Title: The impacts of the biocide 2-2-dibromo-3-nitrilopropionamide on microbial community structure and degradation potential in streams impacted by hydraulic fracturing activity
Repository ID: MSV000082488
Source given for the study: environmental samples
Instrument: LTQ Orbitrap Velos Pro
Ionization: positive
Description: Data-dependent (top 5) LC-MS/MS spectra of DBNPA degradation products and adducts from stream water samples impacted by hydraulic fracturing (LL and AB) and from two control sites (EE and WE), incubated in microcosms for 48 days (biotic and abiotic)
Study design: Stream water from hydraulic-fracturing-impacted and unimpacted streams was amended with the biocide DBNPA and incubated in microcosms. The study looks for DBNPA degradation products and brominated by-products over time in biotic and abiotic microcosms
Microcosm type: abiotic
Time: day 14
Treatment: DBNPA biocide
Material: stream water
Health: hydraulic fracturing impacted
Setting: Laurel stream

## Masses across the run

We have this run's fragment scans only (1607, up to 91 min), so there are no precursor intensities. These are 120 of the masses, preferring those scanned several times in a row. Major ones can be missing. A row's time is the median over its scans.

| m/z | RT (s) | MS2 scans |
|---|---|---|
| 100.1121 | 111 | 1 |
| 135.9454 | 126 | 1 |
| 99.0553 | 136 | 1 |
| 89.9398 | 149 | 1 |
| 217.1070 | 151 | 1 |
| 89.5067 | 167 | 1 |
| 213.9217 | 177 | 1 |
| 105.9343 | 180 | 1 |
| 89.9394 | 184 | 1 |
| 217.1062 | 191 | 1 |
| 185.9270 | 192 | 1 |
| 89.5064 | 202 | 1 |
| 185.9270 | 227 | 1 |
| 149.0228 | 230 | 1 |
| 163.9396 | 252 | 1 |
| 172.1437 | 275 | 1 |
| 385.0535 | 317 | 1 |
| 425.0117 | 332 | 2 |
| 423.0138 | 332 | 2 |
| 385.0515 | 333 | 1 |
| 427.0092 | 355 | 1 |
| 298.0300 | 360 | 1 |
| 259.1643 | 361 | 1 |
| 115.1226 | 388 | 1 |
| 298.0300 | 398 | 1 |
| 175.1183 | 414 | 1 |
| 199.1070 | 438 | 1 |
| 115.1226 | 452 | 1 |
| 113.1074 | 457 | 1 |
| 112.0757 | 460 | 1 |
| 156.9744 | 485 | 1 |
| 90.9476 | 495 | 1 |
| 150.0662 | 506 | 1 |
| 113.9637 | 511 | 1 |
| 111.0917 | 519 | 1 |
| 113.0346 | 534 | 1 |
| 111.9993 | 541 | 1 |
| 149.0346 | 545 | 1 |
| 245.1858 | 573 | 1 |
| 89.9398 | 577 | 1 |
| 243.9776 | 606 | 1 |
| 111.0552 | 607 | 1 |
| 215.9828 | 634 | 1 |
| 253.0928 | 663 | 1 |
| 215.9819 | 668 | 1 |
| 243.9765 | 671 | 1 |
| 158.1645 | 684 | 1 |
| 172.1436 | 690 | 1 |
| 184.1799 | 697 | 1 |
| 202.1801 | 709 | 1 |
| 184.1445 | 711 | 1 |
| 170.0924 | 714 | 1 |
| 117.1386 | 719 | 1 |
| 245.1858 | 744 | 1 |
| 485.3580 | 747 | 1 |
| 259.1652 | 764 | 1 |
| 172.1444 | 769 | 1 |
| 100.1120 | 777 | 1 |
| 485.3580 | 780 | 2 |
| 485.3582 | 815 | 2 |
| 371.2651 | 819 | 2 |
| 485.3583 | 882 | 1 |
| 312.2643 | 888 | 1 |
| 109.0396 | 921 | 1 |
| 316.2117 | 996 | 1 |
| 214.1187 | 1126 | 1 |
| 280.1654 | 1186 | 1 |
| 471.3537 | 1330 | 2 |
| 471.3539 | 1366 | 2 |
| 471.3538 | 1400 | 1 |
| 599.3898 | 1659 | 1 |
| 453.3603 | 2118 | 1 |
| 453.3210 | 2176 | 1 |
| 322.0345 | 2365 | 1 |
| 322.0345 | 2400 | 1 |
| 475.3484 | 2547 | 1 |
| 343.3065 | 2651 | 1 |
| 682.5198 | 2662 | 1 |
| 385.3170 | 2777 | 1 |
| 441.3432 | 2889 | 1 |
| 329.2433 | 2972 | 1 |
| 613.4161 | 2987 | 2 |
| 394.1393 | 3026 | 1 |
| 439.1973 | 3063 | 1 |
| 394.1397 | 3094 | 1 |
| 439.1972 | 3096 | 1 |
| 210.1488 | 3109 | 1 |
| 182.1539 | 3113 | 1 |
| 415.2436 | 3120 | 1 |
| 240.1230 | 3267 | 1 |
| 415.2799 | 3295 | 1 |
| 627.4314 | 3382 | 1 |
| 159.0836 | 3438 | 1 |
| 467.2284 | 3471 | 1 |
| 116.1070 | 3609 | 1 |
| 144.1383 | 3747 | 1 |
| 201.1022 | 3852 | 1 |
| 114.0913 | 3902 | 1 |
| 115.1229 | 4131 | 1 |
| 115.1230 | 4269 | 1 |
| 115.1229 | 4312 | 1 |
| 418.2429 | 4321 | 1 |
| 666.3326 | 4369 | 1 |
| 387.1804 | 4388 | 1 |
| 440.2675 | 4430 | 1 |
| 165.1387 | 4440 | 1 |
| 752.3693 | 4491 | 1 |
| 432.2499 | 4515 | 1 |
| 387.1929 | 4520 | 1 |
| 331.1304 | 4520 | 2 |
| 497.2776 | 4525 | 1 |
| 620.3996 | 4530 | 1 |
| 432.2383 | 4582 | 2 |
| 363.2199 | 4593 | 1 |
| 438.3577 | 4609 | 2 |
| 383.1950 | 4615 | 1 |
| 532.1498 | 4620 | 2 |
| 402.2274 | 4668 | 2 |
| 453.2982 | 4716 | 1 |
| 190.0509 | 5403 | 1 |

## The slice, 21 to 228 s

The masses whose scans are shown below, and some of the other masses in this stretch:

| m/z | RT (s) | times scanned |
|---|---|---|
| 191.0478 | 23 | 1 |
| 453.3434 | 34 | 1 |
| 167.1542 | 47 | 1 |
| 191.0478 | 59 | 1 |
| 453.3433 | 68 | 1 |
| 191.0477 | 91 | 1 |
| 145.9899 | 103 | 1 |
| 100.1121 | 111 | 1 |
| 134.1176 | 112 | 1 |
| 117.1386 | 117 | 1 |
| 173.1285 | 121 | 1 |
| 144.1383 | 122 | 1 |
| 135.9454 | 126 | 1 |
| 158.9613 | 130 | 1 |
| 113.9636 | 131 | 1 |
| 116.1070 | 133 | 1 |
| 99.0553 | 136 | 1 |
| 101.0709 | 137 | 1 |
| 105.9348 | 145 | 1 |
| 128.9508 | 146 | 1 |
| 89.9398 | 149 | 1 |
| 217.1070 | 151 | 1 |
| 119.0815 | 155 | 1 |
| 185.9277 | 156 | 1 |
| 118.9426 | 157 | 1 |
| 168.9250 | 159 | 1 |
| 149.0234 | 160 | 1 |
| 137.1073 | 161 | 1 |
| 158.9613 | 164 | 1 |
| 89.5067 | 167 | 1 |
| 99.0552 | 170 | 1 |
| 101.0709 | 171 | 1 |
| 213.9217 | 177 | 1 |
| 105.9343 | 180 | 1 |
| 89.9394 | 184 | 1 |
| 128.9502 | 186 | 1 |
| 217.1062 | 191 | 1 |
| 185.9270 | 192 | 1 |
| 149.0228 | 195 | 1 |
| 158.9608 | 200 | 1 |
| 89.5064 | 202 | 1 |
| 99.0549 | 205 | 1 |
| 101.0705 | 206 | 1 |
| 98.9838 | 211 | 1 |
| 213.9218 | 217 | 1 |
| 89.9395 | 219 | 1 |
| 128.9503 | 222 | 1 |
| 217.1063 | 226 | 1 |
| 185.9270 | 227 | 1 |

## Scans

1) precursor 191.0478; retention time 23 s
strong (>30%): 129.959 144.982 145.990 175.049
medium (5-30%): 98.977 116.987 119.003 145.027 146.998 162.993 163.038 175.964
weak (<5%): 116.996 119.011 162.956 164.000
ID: Reads as metal adduct ion.

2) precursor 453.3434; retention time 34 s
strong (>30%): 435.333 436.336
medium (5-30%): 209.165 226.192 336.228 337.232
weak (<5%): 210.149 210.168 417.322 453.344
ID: Composition C24H45N4O4+; not identified further. Some main peaks are unassigned, so the spectrum may be mixed.

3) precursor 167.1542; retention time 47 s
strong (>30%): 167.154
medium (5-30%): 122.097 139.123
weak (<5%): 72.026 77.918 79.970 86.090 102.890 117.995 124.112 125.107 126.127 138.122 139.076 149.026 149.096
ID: Ion formula probably C10H19N2+.
Peaks: 122.097 C8H12N+ (loss of C2H7N); 124.112 C8H14N+ (loss of C2H5N); 125.107 C7H13N2+ (loss of C3H6); 126.127 C8H16N+ (loss of C2H3N); 139.123 C8H15N2+ (loss of C2H4); 167.154 C10H19N2+ precursor

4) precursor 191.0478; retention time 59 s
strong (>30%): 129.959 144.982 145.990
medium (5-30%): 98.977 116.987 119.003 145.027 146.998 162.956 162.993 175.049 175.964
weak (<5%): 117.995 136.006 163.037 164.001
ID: Reads as metal adduct ion.

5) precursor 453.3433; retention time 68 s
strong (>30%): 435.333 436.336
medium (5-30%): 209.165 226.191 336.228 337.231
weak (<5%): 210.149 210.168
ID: Composition C24H45N4O4+; not identified further. Some main peaks are unassigned, so the spectrum may be mixed.

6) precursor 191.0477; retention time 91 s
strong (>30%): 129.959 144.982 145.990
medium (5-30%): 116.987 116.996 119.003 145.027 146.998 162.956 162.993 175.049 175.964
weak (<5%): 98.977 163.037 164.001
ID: Reads as metal adduct ion.

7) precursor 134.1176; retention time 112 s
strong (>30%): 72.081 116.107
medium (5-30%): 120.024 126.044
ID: Likely formula C6H15NO2 ([M+H]+, ion C6H16NO2+).
Peaks: 72.081 C4H10N+ (loss of C2H6O2); 116.107 C6H14NO+ (loss of H2O)

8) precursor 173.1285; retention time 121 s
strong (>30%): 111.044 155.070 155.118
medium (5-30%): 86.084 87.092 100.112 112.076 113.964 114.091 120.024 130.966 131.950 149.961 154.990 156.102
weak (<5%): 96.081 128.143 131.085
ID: Likely formula C8H16N2O2 ([M+H]+, ion C8H17N2O2+). Some main peaks are unassigned, so the spectrum may be mixed.

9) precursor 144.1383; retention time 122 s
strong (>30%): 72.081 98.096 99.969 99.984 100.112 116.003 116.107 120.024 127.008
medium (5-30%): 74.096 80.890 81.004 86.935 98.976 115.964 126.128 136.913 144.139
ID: Likely formula C8H17NO ([M+H]+, ion C8H18NO+).
Peaks: 72.081 C4H10N+ (loss of C4H8O); 74.096 C4H12N+ (loss of C4H6O); 98.096 C6H12N+ (loss of C2H6O); 100.112 C6H14N+ (loss of C2H4O); 116.107 C6H14NO+ (loss of C2H4); 126.128 C8H16N+ (loss of H2O); 144.139 C8H18NO+ precursor

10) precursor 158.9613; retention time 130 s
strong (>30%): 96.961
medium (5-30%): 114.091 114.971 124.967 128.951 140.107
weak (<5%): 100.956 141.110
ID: Reads as salt cluster ion.

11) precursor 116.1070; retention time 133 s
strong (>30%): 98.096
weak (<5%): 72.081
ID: Composition C6H14NO+; not identified further.
Peaks: 98.096 C6H12N+ (loss of H2O)

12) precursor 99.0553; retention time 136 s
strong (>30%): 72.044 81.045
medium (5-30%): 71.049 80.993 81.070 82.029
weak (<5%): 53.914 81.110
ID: Likely formula C4H6N2O ([M+H]+, ion C4H7N2O+).
Peaks: 72.044 C3H6NO+ (loss of HCN); 81.045 C4H5N2+ (loss of H2O); 82.029 C4H4NO+ (loss of NH3)
Possible structures for C4H6N2O [M+H]+ (probability): 1H-imidazol-5-ylmethanol, OCc1cnc[nH]1, p=0.20; 4,5-dihydropyrimidin-5-ol, OC1C=NC=NC1, p=0.09; N-(cyanomethyl)acetamide, CC(=O)NCC#N, p=0.03; other, p=0.68

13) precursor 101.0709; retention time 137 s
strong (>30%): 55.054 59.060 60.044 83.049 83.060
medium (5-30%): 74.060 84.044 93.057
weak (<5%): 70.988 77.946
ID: Ion formula probably C4H9N2O+.
Peaks: 59.060 C2H7N2+ (loss of C2H2O); 60.044 C2H6NO+ (loss of C2H3N); 74.060 C3H8NO+ (loss of HCN); 83.060 C4H7N2+ (loss of H2O); 84.044 C4H6NO+ (loss of NH3)

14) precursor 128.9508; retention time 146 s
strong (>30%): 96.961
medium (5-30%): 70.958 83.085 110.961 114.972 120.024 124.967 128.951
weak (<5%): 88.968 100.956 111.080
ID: Reads as inorganic or metal-containing ion.

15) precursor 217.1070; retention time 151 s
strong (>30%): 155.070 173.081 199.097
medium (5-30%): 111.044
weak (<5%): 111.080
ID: Ion formula probably C10H17O5+. The call may need more than this one scan.
Peaks: 111.044 C6H7O2+; 111.080 C7H11O+; 155.070 C8H11O3+ (loss of C2H6O2); 173.081 C8H13O4+ (loss of C2H4O); 199.097 C10H15O4+ (loss of H2O)
Possible structures (probability): bis(2-hydroxyethyl) hexanedioate, O=C(CCCCC(=O)OCCO)OCCO as [M+H-H2O]+, p=0.10; Lactone G (AA-DEG), O=C1CCCCC(=O)OCCOCCO1 as [M+H]+, p=0.10; 6-[2-(2-hydroxyethoxy)ethoxy]-6-oxohexanoic acid, O=C(O)CCCCC(=O)OCCOCCO as [M+H-H2O]+, p=0.07; other, p=0.73

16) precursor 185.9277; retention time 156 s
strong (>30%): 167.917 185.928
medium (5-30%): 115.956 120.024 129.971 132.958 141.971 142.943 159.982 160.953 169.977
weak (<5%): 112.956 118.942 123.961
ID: Reads as inorganic or metal-containing ion.

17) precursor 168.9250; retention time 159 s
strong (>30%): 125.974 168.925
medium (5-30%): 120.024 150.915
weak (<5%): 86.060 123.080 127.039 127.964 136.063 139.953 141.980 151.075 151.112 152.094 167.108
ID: Reads as iron adduct ion (FeCH5O4S+). A better scan would help confirm this.

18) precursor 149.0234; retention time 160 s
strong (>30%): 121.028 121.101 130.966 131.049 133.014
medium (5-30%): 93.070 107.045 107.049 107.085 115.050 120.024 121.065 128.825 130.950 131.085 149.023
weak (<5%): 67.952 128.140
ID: Ion formula probably C8H5O3+. The call may need more than this one scan. Some main peaks are unassigned, so the spectrum may be mixed.

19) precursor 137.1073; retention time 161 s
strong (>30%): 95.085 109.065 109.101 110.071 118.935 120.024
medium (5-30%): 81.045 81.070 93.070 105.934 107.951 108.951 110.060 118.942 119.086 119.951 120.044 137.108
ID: Ion formula probably C8H13N2+. Some main peaks are unassigned, so the spectrum may be mixed.

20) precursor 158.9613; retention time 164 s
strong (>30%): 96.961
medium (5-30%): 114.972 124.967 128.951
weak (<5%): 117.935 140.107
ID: Reads as salt cluster ion.

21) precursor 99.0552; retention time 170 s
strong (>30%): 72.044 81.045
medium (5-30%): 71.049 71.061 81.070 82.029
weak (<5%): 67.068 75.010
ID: Likely formula C4H6N2O ([M+H]+, ion C4H7N2O+).
Peaks: 71.061 C3H7N2+ (loss of CO); 72.044 C3H6NO+ (loss of HCN); 81.045 C4H5N2+ (loss of H2O); 82.029 C4H4NO+ (loss of NH3)
Possible structures for C4H6N2O [M+H]+ (probability): 1H-imidazol-5-ylmethanol, OCc1cnc[nH]1, p=0.20; 4,5-dihydropyrimidin-5-ol, OC1C=NC=NC1, p=0.09; N-(cyanomethyl)acetamide, CC(=O)NCC#N, p=0.03; other, p=0.68

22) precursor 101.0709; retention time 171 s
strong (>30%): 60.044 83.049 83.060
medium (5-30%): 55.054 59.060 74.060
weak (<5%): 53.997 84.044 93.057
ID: Ion formula probably C4H9N2O+.
Peaks: 59.060 C2H7N2+ (loss of C2H2O); 60.044 C2H6NO+ (loss of C2H3N); 74.060 C3H8NO+ (loss of HCN); 83.060 C4H7N2+ (loss of H2O)

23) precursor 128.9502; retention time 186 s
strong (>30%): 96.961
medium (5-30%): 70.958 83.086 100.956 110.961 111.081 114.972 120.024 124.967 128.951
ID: Reads as inorganic or metal-containing ion.

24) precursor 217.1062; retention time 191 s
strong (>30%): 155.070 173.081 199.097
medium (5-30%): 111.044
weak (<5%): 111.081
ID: Ion formula probably C10H17O5+. The call may need more than this one scan.
Peaks: 111.044 C6H7O2+; 111.081 C7H11O+; 155.070 C8H11O3+ (loss of C2H6O2); 173.081 C8H13O4+ (loss of C2H4O); 199.097 C10H15O4+ (loss of H2O)
Possible structures (probability): bis(2-hydroxyethyl) hexanedioate, O=C(CCCCC(=O)OCCO)OCCO as [M+H-H2O]+, p=0.10; Lactone G (AA-DEG), O=C1CCCCC(=O)OCCOCCO1 as [M+H]+, p=0.10; 6-[2-(2-hydroxyethoxy)ethoxy]-6-oxohexanoic acid, O=C(O)CCCCC(=O)OCCOCCO as [M+H-H2O]+, p=0.07; other, p=0.73

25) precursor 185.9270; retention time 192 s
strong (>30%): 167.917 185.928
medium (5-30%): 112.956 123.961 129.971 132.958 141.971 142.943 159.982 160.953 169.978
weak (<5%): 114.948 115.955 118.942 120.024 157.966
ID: Reads as inorganic or metal-containing ion.

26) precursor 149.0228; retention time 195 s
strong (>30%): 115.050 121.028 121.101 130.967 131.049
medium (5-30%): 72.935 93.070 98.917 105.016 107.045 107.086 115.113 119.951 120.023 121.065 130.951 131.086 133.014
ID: Ion formula probably C8H5O3+. The call may need more than this one scan. Some main peaks are unassigned, so the spectrum may be mixed.

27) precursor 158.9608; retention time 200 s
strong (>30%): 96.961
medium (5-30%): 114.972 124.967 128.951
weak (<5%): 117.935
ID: Reads as inorganic or metal-containing ion.

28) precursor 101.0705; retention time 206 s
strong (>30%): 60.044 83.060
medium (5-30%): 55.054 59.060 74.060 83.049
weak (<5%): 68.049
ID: Ion formula probably C4H9N2O+.
Peaks: 59.060 C2H7N2+ (loss of C2H2O); 60.044 C2H6NO+ (loss of C2H3N); 74.060 C3H8NO+ (loss of HCN); 83.060 C4H7N2+ (loss of H2O)

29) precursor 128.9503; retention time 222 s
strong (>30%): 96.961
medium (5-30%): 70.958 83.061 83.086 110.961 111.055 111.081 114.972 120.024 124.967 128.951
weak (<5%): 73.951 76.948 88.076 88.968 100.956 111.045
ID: Reads as inorganic or metal-containing ion.

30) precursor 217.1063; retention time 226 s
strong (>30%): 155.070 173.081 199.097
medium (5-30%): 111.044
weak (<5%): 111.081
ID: Ion formula probably C10H17O5+. The call may need more than this one scan.
Peaks: 111.044 C6H7O2+; 155.070 C8H11O3+ (loss of C2H6O2); 173.081 C8H13O4+ (loss of C2H4O); 199.097 C10H15O4+ (loss of H2O)
Possible structures (probability): bis(2-hydroxyethyl) hexanedioate, O=C(CCCCC(=O)OCCO)OCCO as [M+H-H2O]+, p=0.10; Lactone G (AA-DEG), O=C1CCCCC(=O)OCCOCCO1 as [M+H]+, p=0.10; 6-[2-(2-hydroxyethoxy)ethoxy]-6-oxohexanoic acid, O=C(O)CCCCC(=O)OCCOCCO as [M+H-H2O]+, p=0.07; other, p=0.73

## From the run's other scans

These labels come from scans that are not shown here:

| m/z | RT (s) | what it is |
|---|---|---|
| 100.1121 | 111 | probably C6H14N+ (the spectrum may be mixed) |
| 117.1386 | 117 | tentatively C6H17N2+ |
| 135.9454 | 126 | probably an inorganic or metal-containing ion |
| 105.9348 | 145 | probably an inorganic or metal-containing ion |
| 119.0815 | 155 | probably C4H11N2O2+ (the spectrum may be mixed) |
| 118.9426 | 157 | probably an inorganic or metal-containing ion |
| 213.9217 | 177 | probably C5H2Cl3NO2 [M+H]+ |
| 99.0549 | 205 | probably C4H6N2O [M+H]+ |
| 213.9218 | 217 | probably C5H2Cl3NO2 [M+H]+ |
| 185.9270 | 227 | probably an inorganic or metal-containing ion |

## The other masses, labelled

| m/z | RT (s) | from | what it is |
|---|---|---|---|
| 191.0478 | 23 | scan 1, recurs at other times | probably a metal adduct ion (perhaps background, or a peak's tail) |
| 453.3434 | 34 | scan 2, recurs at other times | probably C24H45N4O4+ (the spectrum may be mixed) (perhaps background, or a peak's tail) |
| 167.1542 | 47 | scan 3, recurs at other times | tentatively C10H19N2+ (perhaps background, or a peak's tail) |
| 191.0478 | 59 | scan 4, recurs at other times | probably a metal adduct ion (perhaps background, or a peak's tail) |
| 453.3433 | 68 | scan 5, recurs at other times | probably C24H45N4O4+ (the spectrum may be mixed) (perhaps background, or a peak's tail) |
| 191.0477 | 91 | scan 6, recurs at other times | probably a metal adduct ion (perhaps background, or a peak's tail) |
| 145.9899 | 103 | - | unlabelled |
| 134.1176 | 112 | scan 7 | probably C6H15NO2 [M+H]+ |
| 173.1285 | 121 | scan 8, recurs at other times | probably C8H16N2O2 [M+H]+ (the spectrum may be mixed) (perhaps background, or a peak's tail) |
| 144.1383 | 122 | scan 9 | probably C8H17NO [M+H]+ |
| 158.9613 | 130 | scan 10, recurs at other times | probably a salt cluster ion (perhaps background, or a peak's tail) |
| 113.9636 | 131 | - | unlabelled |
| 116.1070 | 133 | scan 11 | C6H14NO+ |
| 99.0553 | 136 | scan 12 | probably C4H6N2O [M+H]+ |
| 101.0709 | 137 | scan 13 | tentatively C4H9N2O+ |
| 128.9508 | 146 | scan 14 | probably an inorganic or metal-containing ion |
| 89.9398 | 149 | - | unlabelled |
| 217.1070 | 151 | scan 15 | tentatively C10H17O5+ |
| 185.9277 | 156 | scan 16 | probably an inorganic or metal-containing ion |
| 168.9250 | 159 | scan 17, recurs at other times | probably an iron adduct ion (perhaps background, or a peak's tail) |
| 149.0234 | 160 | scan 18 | tentatively C8H5O3+ (the spectrum may be mixed) |
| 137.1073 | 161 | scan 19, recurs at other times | tentatively C8H13N2+ (the spectrum may be mixed) (perhaps background, or a peak's tail) |
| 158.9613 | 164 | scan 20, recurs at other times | probably a salt cluster ion (perhaps background, or a peak's tail) |
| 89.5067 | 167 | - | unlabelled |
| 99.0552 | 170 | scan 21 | probably C4H6N2O [M+H]+ |
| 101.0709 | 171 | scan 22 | tentatively C4H9N2O+ |
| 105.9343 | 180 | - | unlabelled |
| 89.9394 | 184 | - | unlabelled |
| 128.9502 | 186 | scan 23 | probably an inorganic or metal-containing ion |
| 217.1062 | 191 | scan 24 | tentatively C10H17O5+ |
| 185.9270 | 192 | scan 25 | probably an inorganic or metal-containing ion |
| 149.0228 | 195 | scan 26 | tentatively C8H5O3+ (the spectrum may be mixed) |
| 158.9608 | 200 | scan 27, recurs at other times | probably an inorganic or metal-containing ion (perhaps background, or a peak's tail) |
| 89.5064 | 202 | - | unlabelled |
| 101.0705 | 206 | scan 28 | tentatively C4H9N2O+ |
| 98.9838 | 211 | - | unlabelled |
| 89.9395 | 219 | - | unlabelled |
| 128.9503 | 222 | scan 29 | probably an inorganic or metal-containing ion |
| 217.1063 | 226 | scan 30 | tentatively C10H17O5+ |